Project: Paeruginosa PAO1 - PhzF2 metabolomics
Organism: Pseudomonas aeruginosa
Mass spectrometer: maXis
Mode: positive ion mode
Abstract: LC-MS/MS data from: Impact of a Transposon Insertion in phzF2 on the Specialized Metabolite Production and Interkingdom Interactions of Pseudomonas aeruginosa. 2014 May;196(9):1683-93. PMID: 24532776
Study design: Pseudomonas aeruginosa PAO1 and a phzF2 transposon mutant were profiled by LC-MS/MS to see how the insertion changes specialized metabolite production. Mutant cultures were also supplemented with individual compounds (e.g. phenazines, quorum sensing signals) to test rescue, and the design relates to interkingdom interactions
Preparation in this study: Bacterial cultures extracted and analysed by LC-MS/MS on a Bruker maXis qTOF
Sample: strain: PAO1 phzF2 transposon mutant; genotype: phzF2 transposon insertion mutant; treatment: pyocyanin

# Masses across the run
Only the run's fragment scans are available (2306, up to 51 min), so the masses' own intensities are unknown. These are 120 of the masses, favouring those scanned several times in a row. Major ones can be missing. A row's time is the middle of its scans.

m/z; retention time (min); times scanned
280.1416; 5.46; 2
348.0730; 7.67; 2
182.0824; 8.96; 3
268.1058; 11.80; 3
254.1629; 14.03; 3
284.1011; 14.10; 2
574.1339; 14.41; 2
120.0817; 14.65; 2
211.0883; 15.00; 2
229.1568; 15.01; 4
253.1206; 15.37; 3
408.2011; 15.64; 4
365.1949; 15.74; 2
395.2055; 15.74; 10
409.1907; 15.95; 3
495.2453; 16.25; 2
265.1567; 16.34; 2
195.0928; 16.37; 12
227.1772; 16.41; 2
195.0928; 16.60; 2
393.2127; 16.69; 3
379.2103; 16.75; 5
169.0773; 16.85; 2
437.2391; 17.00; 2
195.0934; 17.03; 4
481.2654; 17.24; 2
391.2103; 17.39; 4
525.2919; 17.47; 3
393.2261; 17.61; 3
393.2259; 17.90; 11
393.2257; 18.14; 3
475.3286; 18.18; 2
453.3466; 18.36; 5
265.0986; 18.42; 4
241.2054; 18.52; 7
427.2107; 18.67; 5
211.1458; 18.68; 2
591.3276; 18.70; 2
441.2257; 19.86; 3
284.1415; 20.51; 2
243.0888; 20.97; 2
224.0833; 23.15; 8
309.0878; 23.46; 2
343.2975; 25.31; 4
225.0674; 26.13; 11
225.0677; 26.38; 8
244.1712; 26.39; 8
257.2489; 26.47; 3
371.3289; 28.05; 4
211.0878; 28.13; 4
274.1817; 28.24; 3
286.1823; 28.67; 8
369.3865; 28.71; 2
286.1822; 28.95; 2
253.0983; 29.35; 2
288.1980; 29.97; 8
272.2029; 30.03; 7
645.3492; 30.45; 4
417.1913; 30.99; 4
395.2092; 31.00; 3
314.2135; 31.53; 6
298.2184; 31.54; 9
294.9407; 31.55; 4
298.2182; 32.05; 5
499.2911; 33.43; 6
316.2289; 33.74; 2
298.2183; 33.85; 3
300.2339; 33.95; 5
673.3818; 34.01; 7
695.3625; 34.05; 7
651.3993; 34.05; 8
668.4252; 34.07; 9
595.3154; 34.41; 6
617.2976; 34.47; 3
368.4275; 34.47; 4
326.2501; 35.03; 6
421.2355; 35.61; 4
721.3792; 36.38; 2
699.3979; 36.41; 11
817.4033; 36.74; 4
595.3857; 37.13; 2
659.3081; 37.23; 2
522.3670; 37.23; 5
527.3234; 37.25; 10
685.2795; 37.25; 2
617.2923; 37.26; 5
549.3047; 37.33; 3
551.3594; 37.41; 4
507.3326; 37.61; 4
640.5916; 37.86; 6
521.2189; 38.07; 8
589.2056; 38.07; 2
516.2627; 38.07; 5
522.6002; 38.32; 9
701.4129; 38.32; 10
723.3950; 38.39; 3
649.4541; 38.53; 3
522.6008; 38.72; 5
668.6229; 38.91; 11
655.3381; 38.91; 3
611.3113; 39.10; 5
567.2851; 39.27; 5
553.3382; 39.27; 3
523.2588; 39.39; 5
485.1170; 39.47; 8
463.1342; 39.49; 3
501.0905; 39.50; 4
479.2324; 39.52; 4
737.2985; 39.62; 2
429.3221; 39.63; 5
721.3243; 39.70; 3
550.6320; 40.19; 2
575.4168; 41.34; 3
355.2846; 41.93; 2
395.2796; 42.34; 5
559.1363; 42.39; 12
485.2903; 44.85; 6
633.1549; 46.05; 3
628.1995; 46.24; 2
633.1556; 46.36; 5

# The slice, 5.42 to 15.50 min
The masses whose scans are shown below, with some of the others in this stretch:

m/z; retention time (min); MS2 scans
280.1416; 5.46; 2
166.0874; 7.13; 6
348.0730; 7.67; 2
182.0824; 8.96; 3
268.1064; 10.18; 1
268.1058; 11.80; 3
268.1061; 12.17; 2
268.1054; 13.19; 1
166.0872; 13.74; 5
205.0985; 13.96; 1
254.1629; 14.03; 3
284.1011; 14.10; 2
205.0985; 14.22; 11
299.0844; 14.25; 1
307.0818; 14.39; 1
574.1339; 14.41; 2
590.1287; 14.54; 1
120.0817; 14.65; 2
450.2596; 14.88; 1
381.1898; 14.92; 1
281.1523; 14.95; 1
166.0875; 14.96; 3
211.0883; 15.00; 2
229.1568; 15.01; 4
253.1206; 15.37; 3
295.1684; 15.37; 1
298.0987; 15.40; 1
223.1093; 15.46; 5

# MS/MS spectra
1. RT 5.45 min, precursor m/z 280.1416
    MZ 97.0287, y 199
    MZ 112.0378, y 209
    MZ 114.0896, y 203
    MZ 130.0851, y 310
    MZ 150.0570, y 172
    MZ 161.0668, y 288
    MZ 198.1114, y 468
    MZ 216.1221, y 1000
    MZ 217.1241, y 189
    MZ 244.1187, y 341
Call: Mass differences fit 2 H2O to 244.1187, CH2O2 + H2O to 216.1221. Formula candidates: C11H22NO7+, score 0.67. Assuming C11H22NO7+: fragment formulas: 244.1187 C11H18NO5+, 216.1221 C10H18NO4+, 198.1114 C10H16NO3+, 130.0851 C6H12NO2+, 97.0287 C5H5O2+.

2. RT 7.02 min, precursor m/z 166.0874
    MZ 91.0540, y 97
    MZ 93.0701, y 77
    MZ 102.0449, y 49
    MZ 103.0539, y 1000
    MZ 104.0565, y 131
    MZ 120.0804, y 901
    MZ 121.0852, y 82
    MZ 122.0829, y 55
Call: Tentatively Phenylalanine, NC(Cc1ccccc1)C(=O)O (C9H11NO2, [M+H]+).
Possible structures for C9H11NO2 [M+H]+ (probability): Phenylalanine, NC(Cc1ccccc1)C(=O)O (0.50); other (0.50)
Fragment ions: 91.0540: C7H7+ (loss of C2H5NO2); 93.0701: C7H9+ (loss of C2H3NO2); 103.0539: C8H7+ (loss of CH5NO2); 120.0804: C8H10N+ (loss of CH2O2)

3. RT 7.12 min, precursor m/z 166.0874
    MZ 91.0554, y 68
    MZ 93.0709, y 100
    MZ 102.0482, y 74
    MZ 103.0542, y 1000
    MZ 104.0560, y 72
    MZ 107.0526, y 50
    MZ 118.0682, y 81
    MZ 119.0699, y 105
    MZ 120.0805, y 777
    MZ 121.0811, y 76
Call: [M+H]+ of C9H11NO2; a weak lead is Phenylalanine, NC(Cc1ccccc1)C(=O)O or something close to it. A better scan would help confirm this.
Possible structures for C9H11NO2 [M+H]+ (probability): Phenylalanine, NC(Cc1ccccc1)C(=O)O (0.29); other (0.71)
Fragment ions: 103.0542: C8H7+ (loss of CH5NO2); 120.0805: C8H10N+ (loss of CH2O2)

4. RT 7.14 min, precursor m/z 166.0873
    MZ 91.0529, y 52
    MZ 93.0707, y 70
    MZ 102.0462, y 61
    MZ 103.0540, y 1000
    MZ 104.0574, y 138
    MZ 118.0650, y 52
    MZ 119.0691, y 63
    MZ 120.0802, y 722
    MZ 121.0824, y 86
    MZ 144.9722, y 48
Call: Tentatively Phenylalanine, NC(Cc1ccccc1)C(=O)O (C9H11NO2, [M+H]+).
Possible structures for C9H11NO2 [M+H]+ (probability): Phenylalanine, NC(Cc1ccccc1)C(=O)O (0.51); other (0.49)
Fragment ions: 93.0707: C7H9+ (loss of C2H3NO2); 103.0540: C8H7+ (loss of CH5NO2); 118.0650: C8H8N+ (loss of CH4O2); 120.0802: C8H10N+ (loss of CH2O2)

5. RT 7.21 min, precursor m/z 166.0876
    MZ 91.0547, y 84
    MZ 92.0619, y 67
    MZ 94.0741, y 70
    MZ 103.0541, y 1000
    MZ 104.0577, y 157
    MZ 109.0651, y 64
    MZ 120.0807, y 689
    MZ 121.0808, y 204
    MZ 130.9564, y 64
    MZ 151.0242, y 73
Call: [M+H]+ of C9H11NO2; a weak lead is Phenylalanine, NC(Cc1ccccc1)C(=O)O or something close to it. A better scan would help confirm this.
Possible structures for C9H11NO2 [M+H]+ (probability): Phenylalanine, NC(Cc1ccccc1)C(=O)O (0.29); other (0.71)
Fragment ions: 91.0547: C7H7+ (loss of C2H5NO2); 103.0541: C8H7+ (loss of CH5NO2); 109.0651: C7H9O+ (loss of C2H3NO); 120.0807: C8H10N+ (loss of CH2O2)

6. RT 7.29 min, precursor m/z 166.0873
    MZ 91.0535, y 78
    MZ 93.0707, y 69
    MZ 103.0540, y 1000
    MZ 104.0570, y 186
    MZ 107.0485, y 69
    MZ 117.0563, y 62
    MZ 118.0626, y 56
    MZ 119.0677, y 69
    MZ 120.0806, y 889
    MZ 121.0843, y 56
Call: Tentatively Phenylalanine, NC(Cc1ccccc1)C(=O)O (C9H11NO2, [M+H]+).
Possible structures for C9H11NO2 [M+H]+ (probability): Phenylalanine, NC(Cc1ccccc1)C(=O)O (0.50); other (0.50)
Fragment ions: 91.0535: C7H7+ (loss of C2H5NO2); 93.0707: C7H9+ (loss of C2H3NO2); 103.0540: C8H7+ (loss of CH5NO2); 107.0485: C7H7O+ (loss of C2H5NO); 120.0806: C8H10N+ (loss of CH2O2)

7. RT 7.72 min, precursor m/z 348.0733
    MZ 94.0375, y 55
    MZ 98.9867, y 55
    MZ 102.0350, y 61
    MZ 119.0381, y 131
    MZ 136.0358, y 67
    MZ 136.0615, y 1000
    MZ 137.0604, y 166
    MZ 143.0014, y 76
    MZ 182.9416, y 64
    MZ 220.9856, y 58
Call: [M+H]+ of C10H14N5O7P; a weak lead is 3'-AMP, Nc1ncnc2c1ncn2C1OC(CO)C(OP(=O)(O)O)C1O or something close to it.
Fragment ions: 136.0615: C5H6N5+

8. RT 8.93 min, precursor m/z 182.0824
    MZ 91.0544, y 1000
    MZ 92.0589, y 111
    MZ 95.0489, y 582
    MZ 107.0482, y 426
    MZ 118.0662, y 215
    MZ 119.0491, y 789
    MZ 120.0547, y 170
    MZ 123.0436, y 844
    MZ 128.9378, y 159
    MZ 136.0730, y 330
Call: The ion is C9H12NO3+. Class: Carboxylic acids and derivatives.
Fragment ions: 91.0544: C7H7+ (loss of C2H5NO3); 95.0489: C6H7O+ (loss of C3H5NO2); 107.0482: C7H7O+ (loss of C2H5NO2); 119.0491: C8H7O+ (loss of CH5NO2); 123.0436: C7H7O2+ (loss of C2H5NO)

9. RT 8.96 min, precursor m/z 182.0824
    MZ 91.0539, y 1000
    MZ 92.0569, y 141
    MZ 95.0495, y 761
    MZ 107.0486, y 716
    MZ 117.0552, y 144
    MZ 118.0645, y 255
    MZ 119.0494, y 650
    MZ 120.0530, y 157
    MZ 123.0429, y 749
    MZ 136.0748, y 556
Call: Tentatively Tyrosine, NC(Cc1ccc(O)cc1)C(=O)O (C9H11NO3, [M+H]+). Class: Carboxylic acids and derivatives.
Possible structures for C9H11NO3 [M+H]+ (probability): Tyrosine, NC(Cc1ccc(O)cc1)C(=O)O (0.61); other (0.39)
Fragment ions: 91.0539: C7H7+ (loss of C2H5NO3); 95.0495: C6H7O+ (loss of C3H5NO2); 107.0486: C7H7O+ (loss of C2H5NO2); 117.0552: C5H9O3+ (loss of C4H3N); 118.0645: C8H8N+ (loss of CH2O2 + H2O); 119.0494: C8H7O+ (loss of CH5NO2); 136.0748: C8H10NO+ (loss of CH2O2)

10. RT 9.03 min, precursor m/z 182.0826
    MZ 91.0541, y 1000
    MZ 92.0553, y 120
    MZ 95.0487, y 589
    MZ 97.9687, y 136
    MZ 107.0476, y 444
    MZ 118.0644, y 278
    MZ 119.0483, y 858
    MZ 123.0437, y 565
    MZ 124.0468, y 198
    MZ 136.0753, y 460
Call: [M+H]+ of C9H11NO3, probably Tyrosine, NC(Cc1ccc(O)cc1)C(=O)O. Class: Carboxylic acids and derivatives. A better scan would help confirm this.
Possible structures for C9H11NO3 [M+H]+ (probability): Tyrosine, NC(Cc1ccc(O)cc1)C(=O)O (0.84); other (0.16)
Fragment ions: 91.0541: C7H7+ benzyl/tropylium; 95.0487: C6H7O+ (*c1ccc(O)cc1); 118.0644: C8H8N+ (loss of CH2O2 + H2O); 119.0483: C8H7O+ (loss of CH5NO2); 123.0437: C7H7O2+ (loss of C2H5NO); 136.0753: C8H10NO+ tyrosine immonium

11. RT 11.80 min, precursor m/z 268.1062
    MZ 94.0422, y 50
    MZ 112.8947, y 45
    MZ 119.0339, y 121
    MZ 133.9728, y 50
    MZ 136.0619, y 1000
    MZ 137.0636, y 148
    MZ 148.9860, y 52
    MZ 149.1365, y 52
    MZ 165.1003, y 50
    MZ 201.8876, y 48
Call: [M+H]+ of C10H13N5O4, probably Adenosine, Nc1ncnc2c1ncn2C1OC(CO)C(O)C1O. A better scan would help confirm this.
Possible structures for C10H13N5O4 [M+H]+ (probability): Adenosine, Nc1ncnc2c1ncn2C1OC(CO)C(O)C1O (0.72); other (0.28)
Fragment ions: 119.0339: C4H7O4+ (loss of C6H7N5); 136.0619: C5H6N5+ protonated adenine

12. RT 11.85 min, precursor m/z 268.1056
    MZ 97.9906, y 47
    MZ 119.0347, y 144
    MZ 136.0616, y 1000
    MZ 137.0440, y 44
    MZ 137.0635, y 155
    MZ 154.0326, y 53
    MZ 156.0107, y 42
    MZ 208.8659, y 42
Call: [M+H]+ of C10H13N5O4, probably Adenosine, Nc1ncnc2c1ncn2C1OC(CO)C(O)C1O. A better scan would help confirm this.
Possible structures for C10H13N5O4 [M+H]+ (probability): Adenosine, Nc1ncnc2c1ncn2C1OC(CO)C(O)C1O (0.72); other (0.28)
Fragment ions: 136.0616: C5H6N5+ protonated adenine

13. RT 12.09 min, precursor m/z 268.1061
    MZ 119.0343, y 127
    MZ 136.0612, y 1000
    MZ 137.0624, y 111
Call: [M+H]+ of C10H13N5O4, probably Adenosine, Nc1ncnc2c1ncn2C1OC(CO)C(O)C1O. Class: Purine nucleosides.
Possible structures for C10H13N5O4 [M+H]+ (probability): Adenosine, Nc1ncnc2c1ncn2C1OC(CO)C(O)C1O (0.88); other (0.12)
Fragment ions: 136.0612: C5H6N5+ protonated adenine

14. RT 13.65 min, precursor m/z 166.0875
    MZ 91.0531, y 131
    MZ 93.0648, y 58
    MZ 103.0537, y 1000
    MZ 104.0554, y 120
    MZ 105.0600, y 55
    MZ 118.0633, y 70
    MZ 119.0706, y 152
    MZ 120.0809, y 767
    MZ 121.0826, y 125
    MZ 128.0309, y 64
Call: [M+H]+ of C9H11NO2; a weak lead is Phenylalanine, NC(Cc1ccccc1)C(=O)O or something close to it. A better scan would help confirm this.
Possible structures for C9H11NO2 [M+H]+ (probability): Phenylalanine, NC(Cc1ccccc1)C(=O)O (0.29); other (0.71)
Fragment ions: 103.0537: C8H7+ (loss of CH5NO2); 120.0809: C8H10N+ (loss of CH2O2)

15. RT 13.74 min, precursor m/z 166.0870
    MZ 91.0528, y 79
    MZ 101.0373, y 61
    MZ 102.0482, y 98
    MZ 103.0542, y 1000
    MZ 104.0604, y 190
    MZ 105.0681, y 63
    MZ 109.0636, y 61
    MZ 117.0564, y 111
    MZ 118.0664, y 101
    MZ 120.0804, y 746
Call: Ion C9H12NO2+, likely [M+H]+ of C9H11NO2; structure open. A better scan would help confirm this.
Possible structures for C9H11NO2 [M+H]+ (probability): Phenylalanine, NC(Cc1ccccc1)C(=O)O (0.26); other (0.74)
Fragment ions: 103.0542: C8H7+ (loss of CH5NO2); 117.0564: C8H7N+•; 120.0804: C8H10N+ (loss of CH2O2)

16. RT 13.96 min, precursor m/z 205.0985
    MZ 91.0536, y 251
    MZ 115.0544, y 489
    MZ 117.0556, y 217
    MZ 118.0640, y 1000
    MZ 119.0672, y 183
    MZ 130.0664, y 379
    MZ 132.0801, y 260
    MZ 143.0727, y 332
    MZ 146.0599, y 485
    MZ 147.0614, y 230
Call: Tentatively Tryptophan, NC(Cc1c[nH]c2ccccc12)C(=O)O (C11H12N2O2, [M+H]+). Class: Indoles and derivatives. A better scan would help confirm this.
Possible structures for C11H12N2O2 [M+H]+ (probability): Tryptophan, NC(Cc1c[nH]c2ccccc12)C(=O)O (0.67); other (0.33)
Fragment ions: 91.0536: C7H7+ (loss of C4H6N2O2); 115.0544: C9H7+ (loss of C2H6N2O2); 118.0640: C8H8N+ (loss of C3H5NO2); 132.0801: C9H10N+ (loss of C2H3NO2); 143.0727: C10H9N+•; 146.0599: C9H8NO+ (loss of C2H5NO)

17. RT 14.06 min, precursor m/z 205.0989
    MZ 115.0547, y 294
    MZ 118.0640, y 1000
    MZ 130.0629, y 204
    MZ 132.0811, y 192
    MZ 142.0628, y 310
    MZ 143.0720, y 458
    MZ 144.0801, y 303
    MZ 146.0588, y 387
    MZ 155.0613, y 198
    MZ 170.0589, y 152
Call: Tentatively Tryptophan, NC(Cc1c[nH]c2ccccc12)C(=O)O (C11H12N2O2, [M+H]+). Class: Indoles and derivatives.
Possible structures for C11H12N2O2 [M+H]+ (probability): Tryptophan, NC(Cc1c[nH]c2ccccc12)C(=O)O (0.70); other (0.30)
Fragment ions: 115.0547: C9H7+ (loss of C2H6N2O2); 118.0640: C8H8N+ (loss of C3H5NO2); 132.0811: C9H10N+ (loss of C2H3NO2); 143.0720: C10H9N+•; 144.0801: C10H10N+ (loss of CH3NO2); 170.0589: C11H8NO+ (loss of H2O + NH3)

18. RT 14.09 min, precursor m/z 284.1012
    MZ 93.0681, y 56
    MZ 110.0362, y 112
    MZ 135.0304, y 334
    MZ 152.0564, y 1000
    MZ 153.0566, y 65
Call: [M+H]+ of C10H13N5O5; a weak lead is Guanosine, Nc1nc2c(ncn2C2OC(CO)C(O)C2O)c(=O)[nH]1 or something close to it.
Possible structures for C10H13N5O5 [M+H]+ (probability): Guanosine, Nc1nc2c(ncn2C2OC(CO)C(O)C2O)c(=O)[nH]1 (0.47); other (0.53)
Fragment ions: 110.0362: C6H6O2+•; 135.0304: C5H3N4O+ (loss of C5H11NO4); 152.0564: C5H6N5O+ (loss of C5H8O4)

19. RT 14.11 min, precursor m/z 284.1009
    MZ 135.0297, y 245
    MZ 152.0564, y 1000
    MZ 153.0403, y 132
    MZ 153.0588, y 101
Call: Ion C10H14N5O5+, likely [M+H]+ of C10H13N5O5; structure open. Class: Purine nucleosides.
Possible structures for C10H13N5O5 [M+H]+ (probability): Guanosine, Nc1nc2c(ncn2C2OC(CO)C(O)C2O)c(=O)[nH]1 (0.25); other (0.75)
Fragment ions: 135.0297: C5H3N4O+ (loss of C5H11NO4); 152.0564: C5H6N5O+ (loss of C5H8O4); 153.0403: C5H5N4O2+ (loss of C5H9NO3)

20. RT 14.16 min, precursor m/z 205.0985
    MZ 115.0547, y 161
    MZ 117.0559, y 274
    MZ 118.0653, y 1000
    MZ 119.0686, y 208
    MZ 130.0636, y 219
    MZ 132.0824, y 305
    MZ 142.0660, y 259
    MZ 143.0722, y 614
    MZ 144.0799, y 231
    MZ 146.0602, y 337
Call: Ion C11H13N2O2+, likely [M+H]+ of C11H12N2O2; structure open. A better scan would help confirm this.
Fragment ions: 115.0547: C9H7+ (loss of C2H6N2O2); 118.0653: C8H8N+ (loss of C3H5NO2); 143.0722: C10H9N+•; 144.0799: C10H10N+ (loss of CH3NO2); 146.0602: C9H8NO+ (loss of C2H5NO)

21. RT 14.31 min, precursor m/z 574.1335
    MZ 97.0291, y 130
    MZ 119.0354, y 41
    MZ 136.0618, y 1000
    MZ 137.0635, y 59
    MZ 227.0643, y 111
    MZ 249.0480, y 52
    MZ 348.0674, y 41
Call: Ion C19H25N7O12P+, likely [M+H]+ of C19H24N7O12P; structure open.
Possible structures for C19H24N7O12P [M+H]+ (probability): Nc1ncnc2c1ncn2C1OC(CO)C(OP(=O)(O)OCC2OC(n3ccc(=O)[nH]c3=O)C(O)C2O)C1O (0.16); Uridylyladenosine, Nc1ncnc2c1ncn2C1OC(COP(=O)(O)OC2C(CO)OC(n3ccc(=O)[nH]c3=O)C2O)C(O)C1O (0.07); Nc1ncnc2c1ncn2C1OC(COP(=O)(O)OCC2OC(n3ccc(=O)[nH]c3=O)C(O)C2O)C(O)C1O (0.03); other (0.74)
Fragment ions: 97.0291: C5H5O2+; 119.0354: C5H3N4+; 136.0618: C5H6N5+

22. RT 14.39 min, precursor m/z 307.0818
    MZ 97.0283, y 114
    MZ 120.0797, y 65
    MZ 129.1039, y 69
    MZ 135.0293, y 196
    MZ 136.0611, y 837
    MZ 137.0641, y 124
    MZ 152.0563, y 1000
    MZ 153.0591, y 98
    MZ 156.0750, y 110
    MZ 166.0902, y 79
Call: Small ions: 120.0797 C8H10N+.

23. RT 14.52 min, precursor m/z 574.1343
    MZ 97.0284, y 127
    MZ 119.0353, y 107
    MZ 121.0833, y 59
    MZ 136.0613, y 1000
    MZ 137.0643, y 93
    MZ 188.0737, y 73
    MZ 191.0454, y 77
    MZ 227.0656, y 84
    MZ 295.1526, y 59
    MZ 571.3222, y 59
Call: Ion C19H25N7O12P+, likely [M+H]+ of C19H24N7O12P; structure open.
Possible structures for C19H24N7O12P [M+H]+ (probability): Nc1ncnc2c1ncn2C1OC(CO)C(OP(=O)(O)OCC2OC(n3ccc(=O)[nH]c3=O)C(O)C2O)C1O (0.22); Uridylyladenosine, Nc1ncnc2c1ncn2C1OC(COP(=O)(O)OC2C(CO)OC(n3ccc(=O)[nH]c3=O)C2O)C(O)C1O (0.08); Nc1ncnc2c1ncn2C1OC(COP(=O)(O)OC2C(O)C(CO)OC2n2ccc(O)nc2=O)C(O)C1O (0.07); Nc1ncnc2c1ncn2C1OC(CC2(CO)OC(n3ccc(=O)[nH]c3=O)C(O)C2OP(=O)(O)O)C(O)C1O (0.05); Nc1ncnc2c1ncn2C1OC(COP(=O)(O)OCC2OC(n3ccc(=O)[nH]c3=O)C(O)C2O)C(O)C1O (0.05); other (0.53)
Fragment ions: 97.0284: C5H5O2+; 119.0353: C5H3N4+; 136.0613: C5H6N5+

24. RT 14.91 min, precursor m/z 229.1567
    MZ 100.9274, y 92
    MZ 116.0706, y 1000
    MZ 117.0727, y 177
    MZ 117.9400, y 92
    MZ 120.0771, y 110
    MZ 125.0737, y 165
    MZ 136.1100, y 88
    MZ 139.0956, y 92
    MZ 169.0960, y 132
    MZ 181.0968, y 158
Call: Ion formula probably C11H21N2O3+.
Fragment ions: 116.0706: C5H10NO2+ (loss of C6H11NO); 169.0960: C8H13N2O2+ (loss of C3H8O); 181.0968: C9H13N2O2+

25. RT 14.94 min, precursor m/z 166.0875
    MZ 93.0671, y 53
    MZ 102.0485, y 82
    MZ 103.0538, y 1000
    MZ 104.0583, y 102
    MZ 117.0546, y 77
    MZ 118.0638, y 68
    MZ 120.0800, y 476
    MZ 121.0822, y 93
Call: Ion formula probably C9H12NO2+. This spectrum alone may not be enough to confirm it.
Possible structures for C9H11NO2 [M+H]+ (probability): Phenylalanine, NC(Cc1ccccc1)C(=O)O (0.37); other (0.63)
Fragment ions: 103.0538: C8H7+ (loss of CH5NO2); 120.0800: C8H10N+ (loss of CH2O2)

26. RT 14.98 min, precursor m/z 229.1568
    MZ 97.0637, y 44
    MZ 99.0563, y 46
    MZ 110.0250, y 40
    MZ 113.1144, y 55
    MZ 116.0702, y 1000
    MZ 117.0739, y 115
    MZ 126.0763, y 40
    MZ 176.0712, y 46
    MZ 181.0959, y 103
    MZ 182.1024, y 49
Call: Ion C11H21N2O3+, likely [M+H]+ of C11H20N2O3; structure open. Class: Carboxylic acids and derivatives.
Fragment ions: 97.0637: C6H9O+ (loss of C5H12N2O2); 116.0702: C5H10NO2+ (loss of C6H11NO); 181.0959: C9H13N2O2+

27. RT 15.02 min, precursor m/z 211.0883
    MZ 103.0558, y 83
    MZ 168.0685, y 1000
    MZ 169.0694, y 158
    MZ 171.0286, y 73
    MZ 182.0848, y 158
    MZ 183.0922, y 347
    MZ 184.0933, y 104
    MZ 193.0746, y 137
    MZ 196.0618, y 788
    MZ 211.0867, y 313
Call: Tentatively Pyocyanin, C[n+]1c2ccccc2nc2c([O-])cccc21 (C13H10N2O, [M+H]+). This spectrum alone may not be enough to confirm it.
Possible structures for C13H10N2O [M+H]+ (probability): Pyocyanin, C[n+]1c2ccccc2nc2c([O-])cccc21 (0.63); other (0.37)
Fragment ions: 168.0685: C11H8N2+•; 183.0922: C12H11N2+ (loss of CO); 193.0746: C13H9N2+ (loss of H2O); 196.0618: C12H8N2O+•; 211.0867: C13H11N2O+ (precursor)

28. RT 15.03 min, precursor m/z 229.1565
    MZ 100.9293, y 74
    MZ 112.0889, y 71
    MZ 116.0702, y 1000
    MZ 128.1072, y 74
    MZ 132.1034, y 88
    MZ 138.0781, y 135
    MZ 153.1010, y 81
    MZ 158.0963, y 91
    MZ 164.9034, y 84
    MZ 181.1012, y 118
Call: Ion C11H21N2O3+, likely [M+H]+ of C11H20N2O3; structure open.
Fragment ions: 116.0702: C5H10NO2+ (loss of C6H11NO); 128.1072: C7H14NO+ (loss of C4H7NO2); 138.0781: C7H10N2O+•; 158.0963: C11H12N+

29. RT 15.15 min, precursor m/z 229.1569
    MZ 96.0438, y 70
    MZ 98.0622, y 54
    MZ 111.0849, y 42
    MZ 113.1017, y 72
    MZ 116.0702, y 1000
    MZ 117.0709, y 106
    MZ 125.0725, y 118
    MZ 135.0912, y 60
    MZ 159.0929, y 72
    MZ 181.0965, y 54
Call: Ion C11H21N2O3+, likely [M+H]+ of C11H20N2O3; structure open. Class: Carboxylic acids and derivatives.
Fragment ions: 96.0438: C5H6NO+ (loss of C6H15NO2); 116.0702: C5H10NO2+ (loss of C6H11NO); 135.0912: C8H11N2+; 181.0965: C9H13N2O2+

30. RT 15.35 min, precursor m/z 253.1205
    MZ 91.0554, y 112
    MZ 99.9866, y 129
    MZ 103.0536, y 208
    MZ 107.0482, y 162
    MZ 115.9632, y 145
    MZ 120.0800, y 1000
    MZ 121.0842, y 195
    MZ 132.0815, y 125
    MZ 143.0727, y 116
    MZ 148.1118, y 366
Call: Ion C12H17N2O4+, likely [M+H]+ of C12H16N2O4; structure open. Class: Carboxylic acids and derivatives.
Fragment ions: 103.0536: C8H7+ (loss of C4H10N2O4); 107.0482: C7H7O+ (loss of C5H10N2O3); 120.0800: C8H10N+ (loss of C4H7NO4); 132.0815: C9H10N+ (loss of C3H7NO4); 143.0727: C10H9N+•; 148.1118: C10H14N+ (loss of C2H3NO4)

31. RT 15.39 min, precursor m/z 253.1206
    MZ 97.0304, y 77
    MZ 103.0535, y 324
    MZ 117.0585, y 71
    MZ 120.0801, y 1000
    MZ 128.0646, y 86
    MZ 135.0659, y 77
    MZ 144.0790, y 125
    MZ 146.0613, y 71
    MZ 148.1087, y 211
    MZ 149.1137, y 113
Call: Ion C12H17N2O4+, likely [M+H]+ of C12H16N2O4; structure open. Class: Carboxylic acids and derivatives.
Possible structures for C12H16N2O4 [M+H]+ (probability): H-Phe-Ser-OH, NC(Cc1ccccc1)C(=O)NC(CO)C(=O)O (0.14); other (0.86)
Fragment ions: 103.0535: C8H7+ (loss of C4H10N2O4); 120.0801: C8H10N+ (loss of C4H7NO4); 135.0659: C5H11O4+ (loss of C7H6N2)

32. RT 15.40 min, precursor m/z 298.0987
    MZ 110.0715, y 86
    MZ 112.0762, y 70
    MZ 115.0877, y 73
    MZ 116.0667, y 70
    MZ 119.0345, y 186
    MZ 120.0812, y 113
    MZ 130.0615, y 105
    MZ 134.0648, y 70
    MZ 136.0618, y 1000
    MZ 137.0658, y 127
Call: The ion is C11H16N5O3S+. Class: 5'-deoxyribonucleosides.
Possible structures for C11H15N5O3S [M+H]+ (probability): 5'-methylthioadenosine, CSCC1OC(n2cnc3c(N)ncnc32)C(O)C1O (0.22); CSC1C(O)C(CO)OC1n1cnc2c(N)ncnc21 (0.09); other (0.69)
Fragment ions: 110.0715: C5H8N3+ (loss of C6H8N2O3S); 112.0762: C6H10NO+ (loss of C5H6N4O2S); 119.0345: C5H3N4+ (loss of C6H13NO3S); 120.0812: C8H10N+ (loss of C3H6N4O3S); 130.0615: C4H8N3O2+ (loss of C7H8N2OS); 136.0618: C5H6N5+ (loss of C6H10O3S)

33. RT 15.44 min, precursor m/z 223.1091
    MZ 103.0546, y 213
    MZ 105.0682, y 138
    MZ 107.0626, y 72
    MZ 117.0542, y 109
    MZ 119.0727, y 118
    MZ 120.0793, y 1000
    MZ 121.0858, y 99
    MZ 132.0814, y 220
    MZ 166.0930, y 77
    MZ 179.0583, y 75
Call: Ion C11H15N2O3+, likely [M+H]+ of C11H14N2O3; structure open.

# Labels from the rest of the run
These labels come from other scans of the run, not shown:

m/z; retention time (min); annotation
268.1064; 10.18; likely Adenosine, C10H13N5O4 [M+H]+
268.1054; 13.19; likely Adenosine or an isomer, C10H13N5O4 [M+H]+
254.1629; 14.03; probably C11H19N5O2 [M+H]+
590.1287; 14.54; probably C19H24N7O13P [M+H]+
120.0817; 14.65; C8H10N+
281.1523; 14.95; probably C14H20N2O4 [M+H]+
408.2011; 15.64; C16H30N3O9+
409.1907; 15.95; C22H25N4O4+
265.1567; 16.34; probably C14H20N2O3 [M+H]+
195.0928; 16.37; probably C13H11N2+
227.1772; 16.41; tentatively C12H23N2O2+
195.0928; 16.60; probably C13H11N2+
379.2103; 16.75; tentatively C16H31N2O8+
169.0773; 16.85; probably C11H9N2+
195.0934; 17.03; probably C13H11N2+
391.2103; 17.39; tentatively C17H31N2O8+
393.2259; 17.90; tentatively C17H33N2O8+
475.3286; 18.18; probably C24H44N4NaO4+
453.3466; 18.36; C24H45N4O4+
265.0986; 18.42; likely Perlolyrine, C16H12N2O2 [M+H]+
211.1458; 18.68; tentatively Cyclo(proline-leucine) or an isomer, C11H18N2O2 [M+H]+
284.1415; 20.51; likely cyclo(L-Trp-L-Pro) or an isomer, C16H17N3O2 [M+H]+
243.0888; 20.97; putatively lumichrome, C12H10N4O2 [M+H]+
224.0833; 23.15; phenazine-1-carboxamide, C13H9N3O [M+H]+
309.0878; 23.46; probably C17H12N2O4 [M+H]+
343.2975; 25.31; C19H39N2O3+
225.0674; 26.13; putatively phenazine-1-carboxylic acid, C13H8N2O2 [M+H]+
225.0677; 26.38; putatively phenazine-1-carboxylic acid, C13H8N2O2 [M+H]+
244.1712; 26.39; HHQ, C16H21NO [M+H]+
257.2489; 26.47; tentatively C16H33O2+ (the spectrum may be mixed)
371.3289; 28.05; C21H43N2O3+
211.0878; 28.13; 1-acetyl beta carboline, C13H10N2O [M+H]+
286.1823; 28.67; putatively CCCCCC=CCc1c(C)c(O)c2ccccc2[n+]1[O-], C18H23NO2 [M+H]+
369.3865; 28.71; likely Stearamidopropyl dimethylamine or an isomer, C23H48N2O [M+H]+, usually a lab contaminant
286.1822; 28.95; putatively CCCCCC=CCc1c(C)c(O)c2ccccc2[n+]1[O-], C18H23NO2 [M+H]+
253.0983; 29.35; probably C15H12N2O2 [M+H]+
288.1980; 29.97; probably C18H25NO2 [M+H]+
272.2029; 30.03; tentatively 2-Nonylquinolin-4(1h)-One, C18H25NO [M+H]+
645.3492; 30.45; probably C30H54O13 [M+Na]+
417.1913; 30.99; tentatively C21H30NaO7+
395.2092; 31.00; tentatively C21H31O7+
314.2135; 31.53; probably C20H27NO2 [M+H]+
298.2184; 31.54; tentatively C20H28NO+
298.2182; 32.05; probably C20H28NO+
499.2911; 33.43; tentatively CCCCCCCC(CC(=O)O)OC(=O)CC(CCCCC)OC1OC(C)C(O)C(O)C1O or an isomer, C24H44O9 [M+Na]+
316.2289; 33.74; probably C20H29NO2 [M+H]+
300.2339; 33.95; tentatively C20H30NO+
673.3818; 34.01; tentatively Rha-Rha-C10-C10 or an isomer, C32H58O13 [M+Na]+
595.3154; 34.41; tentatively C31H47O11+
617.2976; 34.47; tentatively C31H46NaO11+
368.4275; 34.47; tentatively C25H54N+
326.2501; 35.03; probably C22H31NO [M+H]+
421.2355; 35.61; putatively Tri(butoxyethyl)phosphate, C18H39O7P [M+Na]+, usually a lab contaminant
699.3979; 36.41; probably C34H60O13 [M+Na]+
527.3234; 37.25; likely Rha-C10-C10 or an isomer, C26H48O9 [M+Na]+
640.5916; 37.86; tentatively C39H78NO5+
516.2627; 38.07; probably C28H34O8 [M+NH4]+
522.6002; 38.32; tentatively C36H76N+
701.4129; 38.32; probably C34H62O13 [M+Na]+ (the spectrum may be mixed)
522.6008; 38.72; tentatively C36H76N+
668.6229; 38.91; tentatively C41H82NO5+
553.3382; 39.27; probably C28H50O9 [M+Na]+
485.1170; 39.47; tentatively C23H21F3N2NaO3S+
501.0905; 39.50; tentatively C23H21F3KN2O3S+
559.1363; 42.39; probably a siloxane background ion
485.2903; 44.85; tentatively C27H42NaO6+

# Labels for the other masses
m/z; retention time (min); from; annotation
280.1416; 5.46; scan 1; unlabelled
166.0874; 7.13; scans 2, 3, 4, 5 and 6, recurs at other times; tentatively Phenylalanine, C9H11NO2 [M+H]+ (perhaps background, or a peak's tail)
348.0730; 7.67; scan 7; tentatively 3'-AMP or an isomer, C10H14N5O7P [M+H]+
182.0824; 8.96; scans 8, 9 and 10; likely Tyrosine, C9H11NO3 [M+H]+
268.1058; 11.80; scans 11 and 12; likely Adenosine, C10H13N5O4 [M+H]+
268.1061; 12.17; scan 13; likely Adenosine, C10H13N5O4 [M+H]+
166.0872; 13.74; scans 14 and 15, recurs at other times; tentatively Phenylalanine or an isomer, C9H11NO2 [M+H]+ (perhaps background, or a peak's tail)
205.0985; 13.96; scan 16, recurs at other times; tentatively Tryptophan, C11H12N2O2 [M+H]+ (perhaps background, or a peak's tail)
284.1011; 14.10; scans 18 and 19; tentatively Guanosine or an isomer, C10H13N5O5 [M+H]+
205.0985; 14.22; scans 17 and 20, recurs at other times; tentatively Tryptophan, C11H12N2O2 [M+H]+ (perhaps background, or a peak's tail)
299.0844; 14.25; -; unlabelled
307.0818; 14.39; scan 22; unlabelled
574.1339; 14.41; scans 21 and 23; probably C19H24N7O12P [M+H]+
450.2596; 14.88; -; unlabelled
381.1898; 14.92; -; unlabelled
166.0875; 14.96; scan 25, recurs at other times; tentatively C9H12NO2+ (perhaps background, or a peak's tail)
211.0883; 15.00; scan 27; tentatively Pyocyanin, C13H10N2O [M+H]+
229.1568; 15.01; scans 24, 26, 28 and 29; probably C11H20N2O3 [M+H]+
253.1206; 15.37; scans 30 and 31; probably C12H16N2O4 [M+H]+
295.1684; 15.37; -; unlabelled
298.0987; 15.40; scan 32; C11H16N5O3S+
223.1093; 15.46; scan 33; probably C11H14N2O3 [M+H]+
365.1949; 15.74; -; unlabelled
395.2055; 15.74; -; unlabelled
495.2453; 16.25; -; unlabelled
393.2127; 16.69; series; probably a PEG-type polymer or detergent, in a series with steps of C2H4O
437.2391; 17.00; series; probably a PEG-type polymer or detergent, in a series with steps of C2H4O
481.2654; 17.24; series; probably a PEG-type polymer or detergent, in a series with steps of C2H4O
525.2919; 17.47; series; probably a PEG-type polymer or detergent, in a series with steps of C2H4O
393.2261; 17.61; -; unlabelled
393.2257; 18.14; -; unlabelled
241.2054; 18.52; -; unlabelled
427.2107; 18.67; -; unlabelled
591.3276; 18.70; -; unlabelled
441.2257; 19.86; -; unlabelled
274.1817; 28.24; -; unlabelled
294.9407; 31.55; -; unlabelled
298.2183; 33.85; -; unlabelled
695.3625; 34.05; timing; probably [M+2Na-H]+ of the molecule that gives 673.3818 (tentatively Rha-Rha-C10-C10 or an isomer)
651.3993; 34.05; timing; probably [M+H]+ of the molecule that gives 673.3818 (tentatively Rha-Rha-C10-C10 or an isomer)
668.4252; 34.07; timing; probably [M+NH4]+ of the molecule that gives 673.3818 (tentatively Rha-Rha-C10-C10 or an isomer)
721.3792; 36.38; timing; probably [M+2Na-H]+ of the molecule that gives 699.3979 (C34H60O13)
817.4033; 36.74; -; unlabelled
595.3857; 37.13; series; probably a PEG-type polymer or detergent, in a series with steps of C2H4O
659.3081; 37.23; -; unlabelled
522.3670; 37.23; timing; probably [M+NH4]+ of the molecule that gives 527.3234 (likely Rha-C10-C10 or an isomer)
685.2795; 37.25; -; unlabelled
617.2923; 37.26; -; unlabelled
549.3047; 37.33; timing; probably [M+2Na-H]+ of the molecule that gives 527.3234 (likely Rha-C10-C10 or an isomer)
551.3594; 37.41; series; probably a PEG-type polymer or detergent, in a series with steps of C2H4O
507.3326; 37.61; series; probably a PEG-type polymer or detergent, in a series with steps of C2H4O
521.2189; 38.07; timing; probably [M+Na]+ of the molecule that gives 516.2627 (C28H34O8)
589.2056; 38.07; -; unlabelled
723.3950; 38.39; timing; probably [M+2Na-H]+ of the molecule that gives 701.4129 (C34H62O13)
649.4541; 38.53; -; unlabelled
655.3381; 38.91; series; probably a PEG-type polymer or detergent, in a series with steps of C2H4O
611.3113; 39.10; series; probably a PEG-type polymer or detergent, in a series with steps of C2H4O
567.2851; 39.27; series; probably a PEG-type polymer or detergent, in a series with steps of C2H4O
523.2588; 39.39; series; probably a PEG-type polymer or detergent, in a series with steps of C2H4O
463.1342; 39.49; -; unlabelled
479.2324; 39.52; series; probably a PEG-type polymer or detergent, in a series with steps of C2H4O
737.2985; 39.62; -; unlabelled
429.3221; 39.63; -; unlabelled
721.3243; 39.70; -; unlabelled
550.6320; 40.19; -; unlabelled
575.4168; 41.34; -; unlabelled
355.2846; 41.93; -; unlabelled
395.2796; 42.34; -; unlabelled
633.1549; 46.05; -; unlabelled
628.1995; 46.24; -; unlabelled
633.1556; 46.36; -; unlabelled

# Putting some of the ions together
- At 34.01 min, 4 masses probably come from one molecule, tentatively Rha-Rha-C10-C10 or an isomer (C32H58O13): 673.3818 [M+Na]+, 651.3993 [M+H]+, 668.4252 [M+NH4]+ and 695.3625 [M+2Na-H]+.
- At 36.41 min, 2 masses probably come from one molecule, C34H60O13: 699.3979 [M+Na]+ and 721.3792 [M+2Na-H]+.
- At 37.25 min, 3 masses probably come from one molecule, likely Rha-C10-C10 or an isomer (C26H48O9): 527.3234 [M+Na]+, 522.3670 [M+NH4]+ and 549.3047 [M+2Na-H]+.
- At 38.07 min, 2 masses probably come from one molecule, C28H34O8: 516.2627 [M+NH4]+ and 521.2189 [M+Na]+.
- At 38.32 min, 2 masses probably come from one molecule, C34H62O13: 701.4129 [M+Na]+ and 723.3950 [M+2Na-H]+.